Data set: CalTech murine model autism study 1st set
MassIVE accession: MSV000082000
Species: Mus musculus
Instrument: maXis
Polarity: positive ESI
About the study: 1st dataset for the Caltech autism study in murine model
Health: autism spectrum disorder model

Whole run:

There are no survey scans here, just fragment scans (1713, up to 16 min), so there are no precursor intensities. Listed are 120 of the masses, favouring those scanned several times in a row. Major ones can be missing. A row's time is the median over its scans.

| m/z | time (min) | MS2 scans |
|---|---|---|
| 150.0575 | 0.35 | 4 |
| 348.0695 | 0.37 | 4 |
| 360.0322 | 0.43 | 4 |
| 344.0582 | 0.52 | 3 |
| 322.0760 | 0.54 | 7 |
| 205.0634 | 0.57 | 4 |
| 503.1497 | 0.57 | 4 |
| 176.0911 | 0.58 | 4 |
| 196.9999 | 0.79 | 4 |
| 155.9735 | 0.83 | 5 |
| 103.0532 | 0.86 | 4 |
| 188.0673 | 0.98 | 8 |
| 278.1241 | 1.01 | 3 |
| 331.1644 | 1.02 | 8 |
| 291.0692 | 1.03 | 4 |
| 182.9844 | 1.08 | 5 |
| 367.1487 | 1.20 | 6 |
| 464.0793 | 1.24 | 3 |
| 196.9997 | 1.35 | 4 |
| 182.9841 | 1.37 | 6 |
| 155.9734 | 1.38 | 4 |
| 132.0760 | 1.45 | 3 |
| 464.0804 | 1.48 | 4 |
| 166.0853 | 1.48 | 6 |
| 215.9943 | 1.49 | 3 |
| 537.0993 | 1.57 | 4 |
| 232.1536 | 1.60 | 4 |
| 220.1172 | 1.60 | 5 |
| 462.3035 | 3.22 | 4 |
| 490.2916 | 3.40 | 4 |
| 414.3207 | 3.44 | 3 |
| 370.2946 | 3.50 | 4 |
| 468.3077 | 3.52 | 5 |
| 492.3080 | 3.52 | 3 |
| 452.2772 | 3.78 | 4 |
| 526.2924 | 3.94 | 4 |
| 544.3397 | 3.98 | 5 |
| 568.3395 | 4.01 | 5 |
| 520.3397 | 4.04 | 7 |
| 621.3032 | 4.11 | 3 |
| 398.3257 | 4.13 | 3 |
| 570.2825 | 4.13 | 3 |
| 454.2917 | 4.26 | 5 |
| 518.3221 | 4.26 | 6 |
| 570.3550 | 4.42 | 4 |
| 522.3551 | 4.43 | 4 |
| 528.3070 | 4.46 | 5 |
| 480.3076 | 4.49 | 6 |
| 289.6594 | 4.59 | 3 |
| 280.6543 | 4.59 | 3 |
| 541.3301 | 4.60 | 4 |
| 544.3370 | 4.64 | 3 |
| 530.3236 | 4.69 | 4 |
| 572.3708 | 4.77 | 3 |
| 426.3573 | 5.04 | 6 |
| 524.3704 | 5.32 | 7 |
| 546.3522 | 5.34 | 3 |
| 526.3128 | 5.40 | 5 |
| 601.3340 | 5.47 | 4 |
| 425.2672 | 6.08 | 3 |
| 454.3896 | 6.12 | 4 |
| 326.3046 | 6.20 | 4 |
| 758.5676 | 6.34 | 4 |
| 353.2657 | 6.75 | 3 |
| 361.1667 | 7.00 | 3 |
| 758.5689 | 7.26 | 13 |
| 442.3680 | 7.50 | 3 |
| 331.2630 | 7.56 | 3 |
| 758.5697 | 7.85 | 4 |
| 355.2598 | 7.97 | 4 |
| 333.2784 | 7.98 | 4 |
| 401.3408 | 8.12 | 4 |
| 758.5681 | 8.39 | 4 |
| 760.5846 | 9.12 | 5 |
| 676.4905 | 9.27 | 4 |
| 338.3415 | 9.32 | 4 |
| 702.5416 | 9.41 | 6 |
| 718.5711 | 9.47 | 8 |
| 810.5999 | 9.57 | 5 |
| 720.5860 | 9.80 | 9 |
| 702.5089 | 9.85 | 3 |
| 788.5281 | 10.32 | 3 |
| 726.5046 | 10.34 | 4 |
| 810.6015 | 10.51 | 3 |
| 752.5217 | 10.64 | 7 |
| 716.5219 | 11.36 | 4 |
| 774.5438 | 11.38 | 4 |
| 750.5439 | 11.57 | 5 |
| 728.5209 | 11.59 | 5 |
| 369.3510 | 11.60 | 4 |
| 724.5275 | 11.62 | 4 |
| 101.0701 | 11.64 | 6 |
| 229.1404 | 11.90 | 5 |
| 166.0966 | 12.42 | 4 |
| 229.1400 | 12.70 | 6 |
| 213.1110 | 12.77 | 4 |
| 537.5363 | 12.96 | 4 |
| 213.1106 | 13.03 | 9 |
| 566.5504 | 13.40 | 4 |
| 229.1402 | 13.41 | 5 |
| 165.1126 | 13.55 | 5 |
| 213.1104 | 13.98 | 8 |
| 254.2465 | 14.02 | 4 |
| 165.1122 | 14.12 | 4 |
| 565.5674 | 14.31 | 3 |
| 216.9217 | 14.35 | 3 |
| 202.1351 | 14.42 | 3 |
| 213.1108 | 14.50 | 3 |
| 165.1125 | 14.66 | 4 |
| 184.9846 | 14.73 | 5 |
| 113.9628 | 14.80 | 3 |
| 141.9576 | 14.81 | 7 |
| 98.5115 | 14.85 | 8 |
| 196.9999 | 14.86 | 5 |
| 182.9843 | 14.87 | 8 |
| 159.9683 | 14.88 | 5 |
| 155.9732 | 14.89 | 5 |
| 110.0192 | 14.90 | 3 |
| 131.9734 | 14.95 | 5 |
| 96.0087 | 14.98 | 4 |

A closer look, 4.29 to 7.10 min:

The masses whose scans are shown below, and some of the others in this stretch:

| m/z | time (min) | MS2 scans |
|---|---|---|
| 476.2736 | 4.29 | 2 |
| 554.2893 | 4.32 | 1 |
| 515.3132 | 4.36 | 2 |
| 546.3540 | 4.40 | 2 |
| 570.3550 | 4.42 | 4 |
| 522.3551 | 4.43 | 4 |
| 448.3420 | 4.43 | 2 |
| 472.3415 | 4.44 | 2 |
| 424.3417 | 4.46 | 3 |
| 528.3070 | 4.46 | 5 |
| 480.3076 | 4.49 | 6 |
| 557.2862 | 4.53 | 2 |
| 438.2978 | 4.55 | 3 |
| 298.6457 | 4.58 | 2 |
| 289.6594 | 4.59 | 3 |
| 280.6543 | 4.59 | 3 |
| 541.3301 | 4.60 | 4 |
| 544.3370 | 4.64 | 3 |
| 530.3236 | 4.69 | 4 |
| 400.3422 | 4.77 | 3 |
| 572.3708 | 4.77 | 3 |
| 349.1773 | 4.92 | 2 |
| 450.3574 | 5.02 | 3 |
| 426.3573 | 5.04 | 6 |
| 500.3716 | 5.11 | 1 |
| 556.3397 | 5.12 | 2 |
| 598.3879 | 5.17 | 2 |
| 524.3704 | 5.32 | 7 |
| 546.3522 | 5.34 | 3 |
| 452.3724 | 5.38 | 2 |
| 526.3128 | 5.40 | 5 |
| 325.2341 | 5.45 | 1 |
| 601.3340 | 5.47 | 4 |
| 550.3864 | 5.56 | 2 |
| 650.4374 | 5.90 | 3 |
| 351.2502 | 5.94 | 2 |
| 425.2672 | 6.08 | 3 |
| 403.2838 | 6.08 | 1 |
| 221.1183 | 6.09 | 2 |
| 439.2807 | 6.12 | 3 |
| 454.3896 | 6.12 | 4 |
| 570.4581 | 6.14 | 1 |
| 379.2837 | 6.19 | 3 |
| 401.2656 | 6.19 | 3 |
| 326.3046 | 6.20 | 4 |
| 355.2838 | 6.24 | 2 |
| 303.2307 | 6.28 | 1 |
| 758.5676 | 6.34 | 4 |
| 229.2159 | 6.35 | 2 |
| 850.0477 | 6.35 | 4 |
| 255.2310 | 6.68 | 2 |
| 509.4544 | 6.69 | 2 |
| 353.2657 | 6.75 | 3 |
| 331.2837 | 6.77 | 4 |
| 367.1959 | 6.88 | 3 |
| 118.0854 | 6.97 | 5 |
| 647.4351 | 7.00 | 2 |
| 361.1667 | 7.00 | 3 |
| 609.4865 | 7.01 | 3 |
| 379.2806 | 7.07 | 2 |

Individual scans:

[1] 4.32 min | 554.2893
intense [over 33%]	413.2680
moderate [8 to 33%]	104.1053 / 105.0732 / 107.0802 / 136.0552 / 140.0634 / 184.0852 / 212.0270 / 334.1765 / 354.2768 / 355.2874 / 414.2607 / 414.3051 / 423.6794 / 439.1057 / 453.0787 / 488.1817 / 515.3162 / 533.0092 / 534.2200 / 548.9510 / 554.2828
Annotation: Mass differences fit C2H8NO4P to 413.2680. Fragments with one fitting formula: 107.0802 C3H11N2O2+. Formula: undetermined. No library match.

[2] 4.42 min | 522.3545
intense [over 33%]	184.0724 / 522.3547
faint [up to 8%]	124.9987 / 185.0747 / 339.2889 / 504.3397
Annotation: The ion is C26H53NO7P+. Estimated probability 1.00. Likely class: Glycerophospholipids.
Assigned peaks:
  522.3547 C26H53NO7P+ precursor
  184.0724 C5H15NO4P+
  124.9987 C2H6O4P+

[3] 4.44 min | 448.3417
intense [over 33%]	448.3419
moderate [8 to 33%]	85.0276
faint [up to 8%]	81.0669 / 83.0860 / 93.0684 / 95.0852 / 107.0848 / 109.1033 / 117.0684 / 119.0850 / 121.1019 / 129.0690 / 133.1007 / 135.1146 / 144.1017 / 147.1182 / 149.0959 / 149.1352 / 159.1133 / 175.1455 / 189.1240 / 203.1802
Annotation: Tentative: CAR 20:4 (C27H45NO4, [M+H]+). (acylcarnitine).
Assigned peaks:
  448.3419 C27H46NO4+ precursor
  149.0959 C10H13O+
  144.1017 C7H14NO2+
  133.1007 C10H13+
  119.0850 C9H11+
  107.0848 C8H11+
  95.0852 C7H11+
  93.0684 C7H9+
  85.0276 C4H5O2+
  83.0860 C6H11+

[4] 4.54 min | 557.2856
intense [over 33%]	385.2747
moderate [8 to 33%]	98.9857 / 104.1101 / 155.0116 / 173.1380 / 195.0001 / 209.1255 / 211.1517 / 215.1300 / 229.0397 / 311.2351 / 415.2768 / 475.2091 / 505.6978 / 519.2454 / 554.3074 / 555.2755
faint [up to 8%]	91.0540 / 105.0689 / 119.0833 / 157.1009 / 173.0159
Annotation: Fragments with one fitting formula: 173.1380 C7H17N4O+, 157.1009 C12H13+, 105.0689 C8H9+, 91.0540 C7H7+. Formula: undetermined. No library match.

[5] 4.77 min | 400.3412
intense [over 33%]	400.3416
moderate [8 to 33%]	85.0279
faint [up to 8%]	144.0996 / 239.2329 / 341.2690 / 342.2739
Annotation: The ion is C23H46NO4+. Estimated probability 1.00. Likely class: Fatty Acyls.
Assigned peaks:
  400.3416 C23H46NO4+ precursor
  85.0279 C4H5O2+

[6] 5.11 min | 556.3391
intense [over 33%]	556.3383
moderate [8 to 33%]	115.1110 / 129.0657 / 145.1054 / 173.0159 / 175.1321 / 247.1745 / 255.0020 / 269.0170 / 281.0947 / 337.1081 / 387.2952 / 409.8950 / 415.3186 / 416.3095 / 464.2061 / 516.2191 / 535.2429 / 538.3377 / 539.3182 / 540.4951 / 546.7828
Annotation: Fragments are those of a lysophosphatidylethanolamine. Mass fits LPE 24:5, C29H50NO7P, as [M+H]+.
Assigned peaks:
  556.3383 C29H51NO7P+ precursor
  415.3186 C27H43O3+
  175.1321 C9H19O3+
  115.1110 C7H15O+

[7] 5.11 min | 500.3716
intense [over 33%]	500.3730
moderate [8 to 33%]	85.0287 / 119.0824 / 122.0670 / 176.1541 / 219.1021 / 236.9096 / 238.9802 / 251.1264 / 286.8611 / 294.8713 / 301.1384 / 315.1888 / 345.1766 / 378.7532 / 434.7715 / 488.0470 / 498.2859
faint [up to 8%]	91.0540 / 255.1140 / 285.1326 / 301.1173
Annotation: Best ion formula, uncertain: C31H50NO4+. A better scan would help confirm this.

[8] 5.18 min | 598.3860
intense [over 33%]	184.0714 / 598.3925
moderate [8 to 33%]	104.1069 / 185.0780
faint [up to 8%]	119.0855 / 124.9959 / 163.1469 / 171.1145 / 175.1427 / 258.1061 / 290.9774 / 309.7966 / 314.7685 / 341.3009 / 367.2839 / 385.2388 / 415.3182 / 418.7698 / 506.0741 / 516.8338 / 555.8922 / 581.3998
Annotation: Fragments are those of a lysophosphatidylcholine. Mass fits LPC 24:5, C32H56NO7P, as [M+H]+. Double-bond position and branching are not determined.
Assigned peaks:
  415.3182 C27H43O3+
  367.2839 C22H39O4+
  184.0714 C5H15NO4P+
  163.1469 C12H19+
  119.0855 C9H11+
  104.1069 C5H14NO+

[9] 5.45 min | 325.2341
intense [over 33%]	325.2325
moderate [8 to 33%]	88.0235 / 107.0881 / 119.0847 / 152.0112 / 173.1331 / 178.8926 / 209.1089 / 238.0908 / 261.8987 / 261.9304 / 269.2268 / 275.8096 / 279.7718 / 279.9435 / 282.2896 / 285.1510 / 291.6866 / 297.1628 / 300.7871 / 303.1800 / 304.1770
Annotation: Best ion formula, uncertain: C17H34NaO4+. Another ion of the same compound would help confirm this.

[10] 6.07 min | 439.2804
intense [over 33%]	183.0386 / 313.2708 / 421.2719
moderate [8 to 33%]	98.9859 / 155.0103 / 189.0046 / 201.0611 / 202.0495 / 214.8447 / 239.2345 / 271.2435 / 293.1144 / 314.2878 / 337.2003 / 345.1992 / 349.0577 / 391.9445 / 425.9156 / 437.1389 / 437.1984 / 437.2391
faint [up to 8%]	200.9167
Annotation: C21H44O7P+; most likely C21H43O7P as [M+H]+. No structure assigned.

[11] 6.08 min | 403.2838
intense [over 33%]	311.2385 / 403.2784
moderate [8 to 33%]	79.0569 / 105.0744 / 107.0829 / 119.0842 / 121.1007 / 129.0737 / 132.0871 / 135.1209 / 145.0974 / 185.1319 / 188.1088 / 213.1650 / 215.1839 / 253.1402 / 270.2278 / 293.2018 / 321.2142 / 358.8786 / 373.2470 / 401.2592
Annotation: Fragments with one fitting formula: 121.1007 C9H13+, 119.0842 C9H11+. Formula: undetermined. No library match.

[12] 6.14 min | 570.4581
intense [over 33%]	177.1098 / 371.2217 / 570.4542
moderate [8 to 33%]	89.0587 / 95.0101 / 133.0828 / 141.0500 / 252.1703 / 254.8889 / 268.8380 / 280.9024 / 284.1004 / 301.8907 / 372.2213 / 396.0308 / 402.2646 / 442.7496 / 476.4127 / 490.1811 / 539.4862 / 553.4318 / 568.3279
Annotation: Mass differences fit NH3 to 553.4318. Fragments with one fitting formula: 89.0587 C4H9O2+. Often a marker: 89.0587 (polyethylene glycol unit); isomers are possible. Formula: undetermined. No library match.

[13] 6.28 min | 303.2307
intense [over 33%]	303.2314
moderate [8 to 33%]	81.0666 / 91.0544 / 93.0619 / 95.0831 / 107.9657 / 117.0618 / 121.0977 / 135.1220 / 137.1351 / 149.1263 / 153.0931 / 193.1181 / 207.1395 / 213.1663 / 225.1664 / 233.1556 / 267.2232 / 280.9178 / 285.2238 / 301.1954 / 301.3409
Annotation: Best ion formula, uncertain: C20H31O2+. Some main peaks are unassigned, so the spectrum may be mixed.

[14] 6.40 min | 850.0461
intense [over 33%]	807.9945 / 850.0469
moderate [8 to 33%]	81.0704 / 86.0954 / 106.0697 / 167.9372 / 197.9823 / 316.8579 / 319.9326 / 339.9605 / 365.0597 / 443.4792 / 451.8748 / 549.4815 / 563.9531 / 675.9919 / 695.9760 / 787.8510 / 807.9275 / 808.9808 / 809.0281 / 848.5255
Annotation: Mass differences fit C3H6 to 807.9945. Fragments with one fitting formula: 86.0954 C5H12N+. Formula: undetermined. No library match.

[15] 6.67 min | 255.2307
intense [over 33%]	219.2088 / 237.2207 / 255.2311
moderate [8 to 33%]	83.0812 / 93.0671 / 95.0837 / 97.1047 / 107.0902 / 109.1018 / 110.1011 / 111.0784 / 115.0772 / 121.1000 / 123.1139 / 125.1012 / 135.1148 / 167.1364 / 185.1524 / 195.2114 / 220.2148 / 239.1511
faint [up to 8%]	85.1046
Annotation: The ion is C16H31O2+. Estimated probability 1.00. Likely class: Lactones.
Candidates for C16H30O2 [M+H]+, with the chance of each:
  39% 5-hexadecanolide, CCCCCCCCCCCC1CCCC(=O)O1
  13% 5-Dodecyldihydro-2(3H)-furanone, CCCCCCCCCCCCC1CCC(=O)O1
  4% 7-decyloxepan-2-one, CCCCCCCCCCC1CCCCC(=O)O1
  44% something else
Assigned peaks:
  255.2311 C16H31O2+ precursor
  237.2207 C16H29O+ (loss of H2O)
  219.2088 C16H27+ (loss of 2 H2O)
  185.1524 C11H21O2+ (loss of C5H10)
  121.1000 C9H13+

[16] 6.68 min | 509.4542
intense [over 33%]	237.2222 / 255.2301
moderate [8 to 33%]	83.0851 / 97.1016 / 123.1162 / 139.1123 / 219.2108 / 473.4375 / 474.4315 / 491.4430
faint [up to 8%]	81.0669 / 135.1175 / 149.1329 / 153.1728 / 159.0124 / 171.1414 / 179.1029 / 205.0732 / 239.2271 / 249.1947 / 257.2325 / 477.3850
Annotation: The ion is C32H61O4+. A better scan would help confirm this. Estimated probability 0.94.
Assigned peaks:
  491.4430 C32H59O3+ (loss of H2O)
  255.2301 C16H31O2+
  219.2108 C16H27+
  123.1162 C9H15+
  97.1016 C7H13+
  83.0851 C6H11+

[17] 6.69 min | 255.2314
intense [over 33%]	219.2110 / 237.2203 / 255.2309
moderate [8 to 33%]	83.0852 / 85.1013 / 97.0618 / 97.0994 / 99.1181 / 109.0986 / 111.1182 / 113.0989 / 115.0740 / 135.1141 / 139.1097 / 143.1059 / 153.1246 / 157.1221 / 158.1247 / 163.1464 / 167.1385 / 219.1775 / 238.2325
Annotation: The ion is C16H31O2+.

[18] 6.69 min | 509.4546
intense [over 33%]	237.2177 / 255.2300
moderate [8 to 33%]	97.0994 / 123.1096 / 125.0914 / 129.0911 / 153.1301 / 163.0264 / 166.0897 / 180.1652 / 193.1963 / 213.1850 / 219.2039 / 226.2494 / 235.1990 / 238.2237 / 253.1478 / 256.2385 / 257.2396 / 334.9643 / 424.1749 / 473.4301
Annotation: Best ion formula, uncertain: C32H61O4+. Some main peaks are unassigned, so the spectrum may be mixed.

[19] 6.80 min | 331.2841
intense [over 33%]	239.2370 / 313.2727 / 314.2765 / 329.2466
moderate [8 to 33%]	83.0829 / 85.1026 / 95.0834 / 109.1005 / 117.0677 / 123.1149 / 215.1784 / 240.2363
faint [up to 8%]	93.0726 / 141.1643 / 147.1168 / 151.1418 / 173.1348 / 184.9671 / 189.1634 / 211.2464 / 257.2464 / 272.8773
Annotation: C19H39O4+; most likely C19H38O4 as [M+H]+. No structure assigned. A better scan would help confirm this. Estimated probability 0.87.
Assigned peaks:
  313.2727 C19H37O3+ (loss of H2O)
  257.2464 C16H33O2+ (loss of C3H6O2)
  239.2370 C16H31O+ (loss of C3H8O3)
  215.1784 C16H23+
  147.1168 C11H15+
  109.1005 C8H13+

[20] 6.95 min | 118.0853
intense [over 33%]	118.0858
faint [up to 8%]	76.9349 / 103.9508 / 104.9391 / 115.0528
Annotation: Best ion formula, uncertain: C5H12NO2+. A better scan would help confirm this.

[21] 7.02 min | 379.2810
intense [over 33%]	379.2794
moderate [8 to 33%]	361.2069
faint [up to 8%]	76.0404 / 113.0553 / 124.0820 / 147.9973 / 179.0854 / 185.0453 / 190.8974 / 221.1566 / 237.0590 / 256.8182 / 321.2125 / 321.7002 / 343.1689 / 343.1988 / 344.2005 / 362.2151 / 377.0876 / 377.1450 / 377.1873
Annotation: The ion is C21H40NaO4+. Another ion of the same compound would help confirm this.

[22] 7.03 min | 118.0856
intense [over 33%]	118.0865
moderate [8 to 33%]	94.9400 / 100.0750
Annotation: Best ion formula, uncertain: C5H12NO2+. A better scan would help confirm this. Estimated probability 0.84.
Assigned peaks:
  118.0865 C5H12NO2+ precursor
  100.0750 C5H10NO+ (loss of H2O)

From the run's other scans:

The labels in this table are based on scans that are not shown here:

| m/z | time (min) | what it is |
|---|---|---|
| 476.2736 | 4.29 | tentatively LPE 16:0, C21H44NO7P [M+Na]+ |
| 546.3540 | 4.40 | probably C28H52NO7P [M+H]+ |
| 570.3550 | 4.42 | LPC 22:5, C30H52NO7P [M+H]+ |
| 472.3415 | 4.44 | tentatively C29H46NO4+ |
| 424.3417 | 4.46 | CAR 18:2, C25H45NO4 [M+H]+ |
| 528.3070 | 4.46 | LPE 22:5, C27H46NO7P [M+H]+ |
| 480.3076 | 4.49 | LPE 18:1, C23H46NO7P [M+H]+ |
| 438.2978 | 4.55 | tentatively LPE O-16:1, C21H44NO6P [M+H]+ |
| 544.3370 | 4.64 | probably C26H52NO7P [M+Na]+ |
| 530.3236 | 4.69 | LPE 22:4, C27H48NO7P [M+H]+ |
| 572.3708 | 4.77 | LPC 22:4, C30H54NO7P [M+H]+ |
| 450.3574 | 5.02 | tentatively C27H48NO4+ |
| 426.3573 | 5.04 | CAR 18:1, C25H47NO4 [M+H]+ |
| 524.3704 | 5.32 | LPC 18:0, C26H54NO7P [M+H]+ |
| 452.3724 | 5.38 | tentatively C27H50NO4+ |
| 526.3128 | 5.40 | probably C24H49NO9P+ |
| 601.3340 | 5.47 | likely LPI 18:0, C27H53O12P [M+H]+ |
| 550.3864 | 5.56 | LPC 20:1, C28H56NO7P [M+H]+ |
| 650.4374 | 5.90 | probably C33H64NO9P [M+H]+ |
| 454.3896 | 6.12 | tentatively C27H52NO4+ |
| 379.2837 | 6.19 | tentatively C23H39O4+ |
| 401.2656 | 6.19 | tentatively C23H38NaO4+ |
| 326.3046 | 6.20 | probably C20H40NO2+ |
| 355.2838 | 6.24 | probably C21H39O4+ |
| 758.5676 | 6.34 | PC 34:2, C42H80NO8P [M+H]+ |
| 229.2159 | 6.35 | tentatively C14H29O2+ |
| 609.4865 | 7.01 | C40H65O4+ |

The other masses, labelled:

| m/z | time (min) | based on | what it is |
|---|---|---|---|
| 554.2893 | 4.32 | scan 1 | unlabelled |
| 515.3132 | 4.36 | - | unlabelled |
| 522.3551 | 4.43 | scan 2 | C26H53NO7P+ |
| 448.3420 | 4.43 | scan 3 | tentatively CAR 20:4 or an isomer, C27H45NO4 [M+H]+ |
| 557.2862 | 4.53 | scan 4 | unlabelled |
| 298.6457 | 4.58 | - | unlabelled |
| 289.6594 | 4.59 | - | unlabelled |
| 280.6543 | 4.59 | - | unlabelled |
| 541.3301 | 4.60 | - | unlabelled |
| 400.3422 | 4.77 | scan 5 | C23H46NO4+ |
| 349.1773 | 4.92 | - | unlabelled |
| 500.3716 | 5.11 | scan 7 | tentatively C31H50NO4+ |
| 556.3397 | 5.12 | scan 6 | LPE 24:5, C29H50NO7P [M+H]+ |
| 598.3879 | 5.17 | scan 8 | LPC 24:5, C32H56NO7P [M+H]+ |
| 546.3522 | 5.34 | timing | probably [M+Na]+ of the molecule that gives 524.3704 (LPC 18:0) |
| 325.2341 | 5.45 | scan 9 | tentatively C17H34NaO4+ |
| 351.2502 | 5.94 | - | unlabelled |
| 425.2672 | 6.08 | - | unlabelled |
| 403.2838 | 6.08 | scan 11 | unlabelled |
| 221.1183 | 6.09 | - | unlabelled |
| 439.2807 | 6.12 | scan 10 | probably C21H43O7P [M+H]+ |
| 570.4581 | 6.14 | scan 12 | unlabelled |
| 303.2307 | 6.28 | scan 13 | tentatively C20H31O2+ (the spectrum may be mixed) |
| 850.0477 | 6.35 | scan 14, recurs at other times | unlabelled (perhaps background, or a peak's tail) |
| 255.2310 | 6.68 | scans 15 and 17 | C16H31O2+ |
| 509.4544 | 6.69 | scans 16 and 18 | probably C32H61O4+ |
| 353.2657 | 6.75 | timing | probably [M+Na]+ of the molecule that gives 331.2837 (C19H38O4) |
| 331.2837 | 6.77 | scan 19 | probably C19H38O4 [M+H]+ |
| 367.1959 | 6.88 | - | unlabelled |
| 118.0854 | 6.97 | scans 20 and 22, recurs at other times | tentatively C5H12NO2+ (perhaps background, or a peak's tail) |
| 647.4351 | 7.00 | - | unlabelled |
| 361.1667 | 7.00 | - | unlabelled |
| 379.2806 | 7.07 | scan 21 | probably C21H40NaO4+ |

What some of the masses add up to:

- At 5.32 min, 2 masses probably come from one molecule, LPC 18:0 (C26H54NO7P): 524.3704 [M+H]+ and 546.3522 [M+Na]+.
- At 6.77 min, 2 masses probably come from one molecule, C19H38O4: 331.2837 [M+H]+ and 353.2657 [M+Na]+.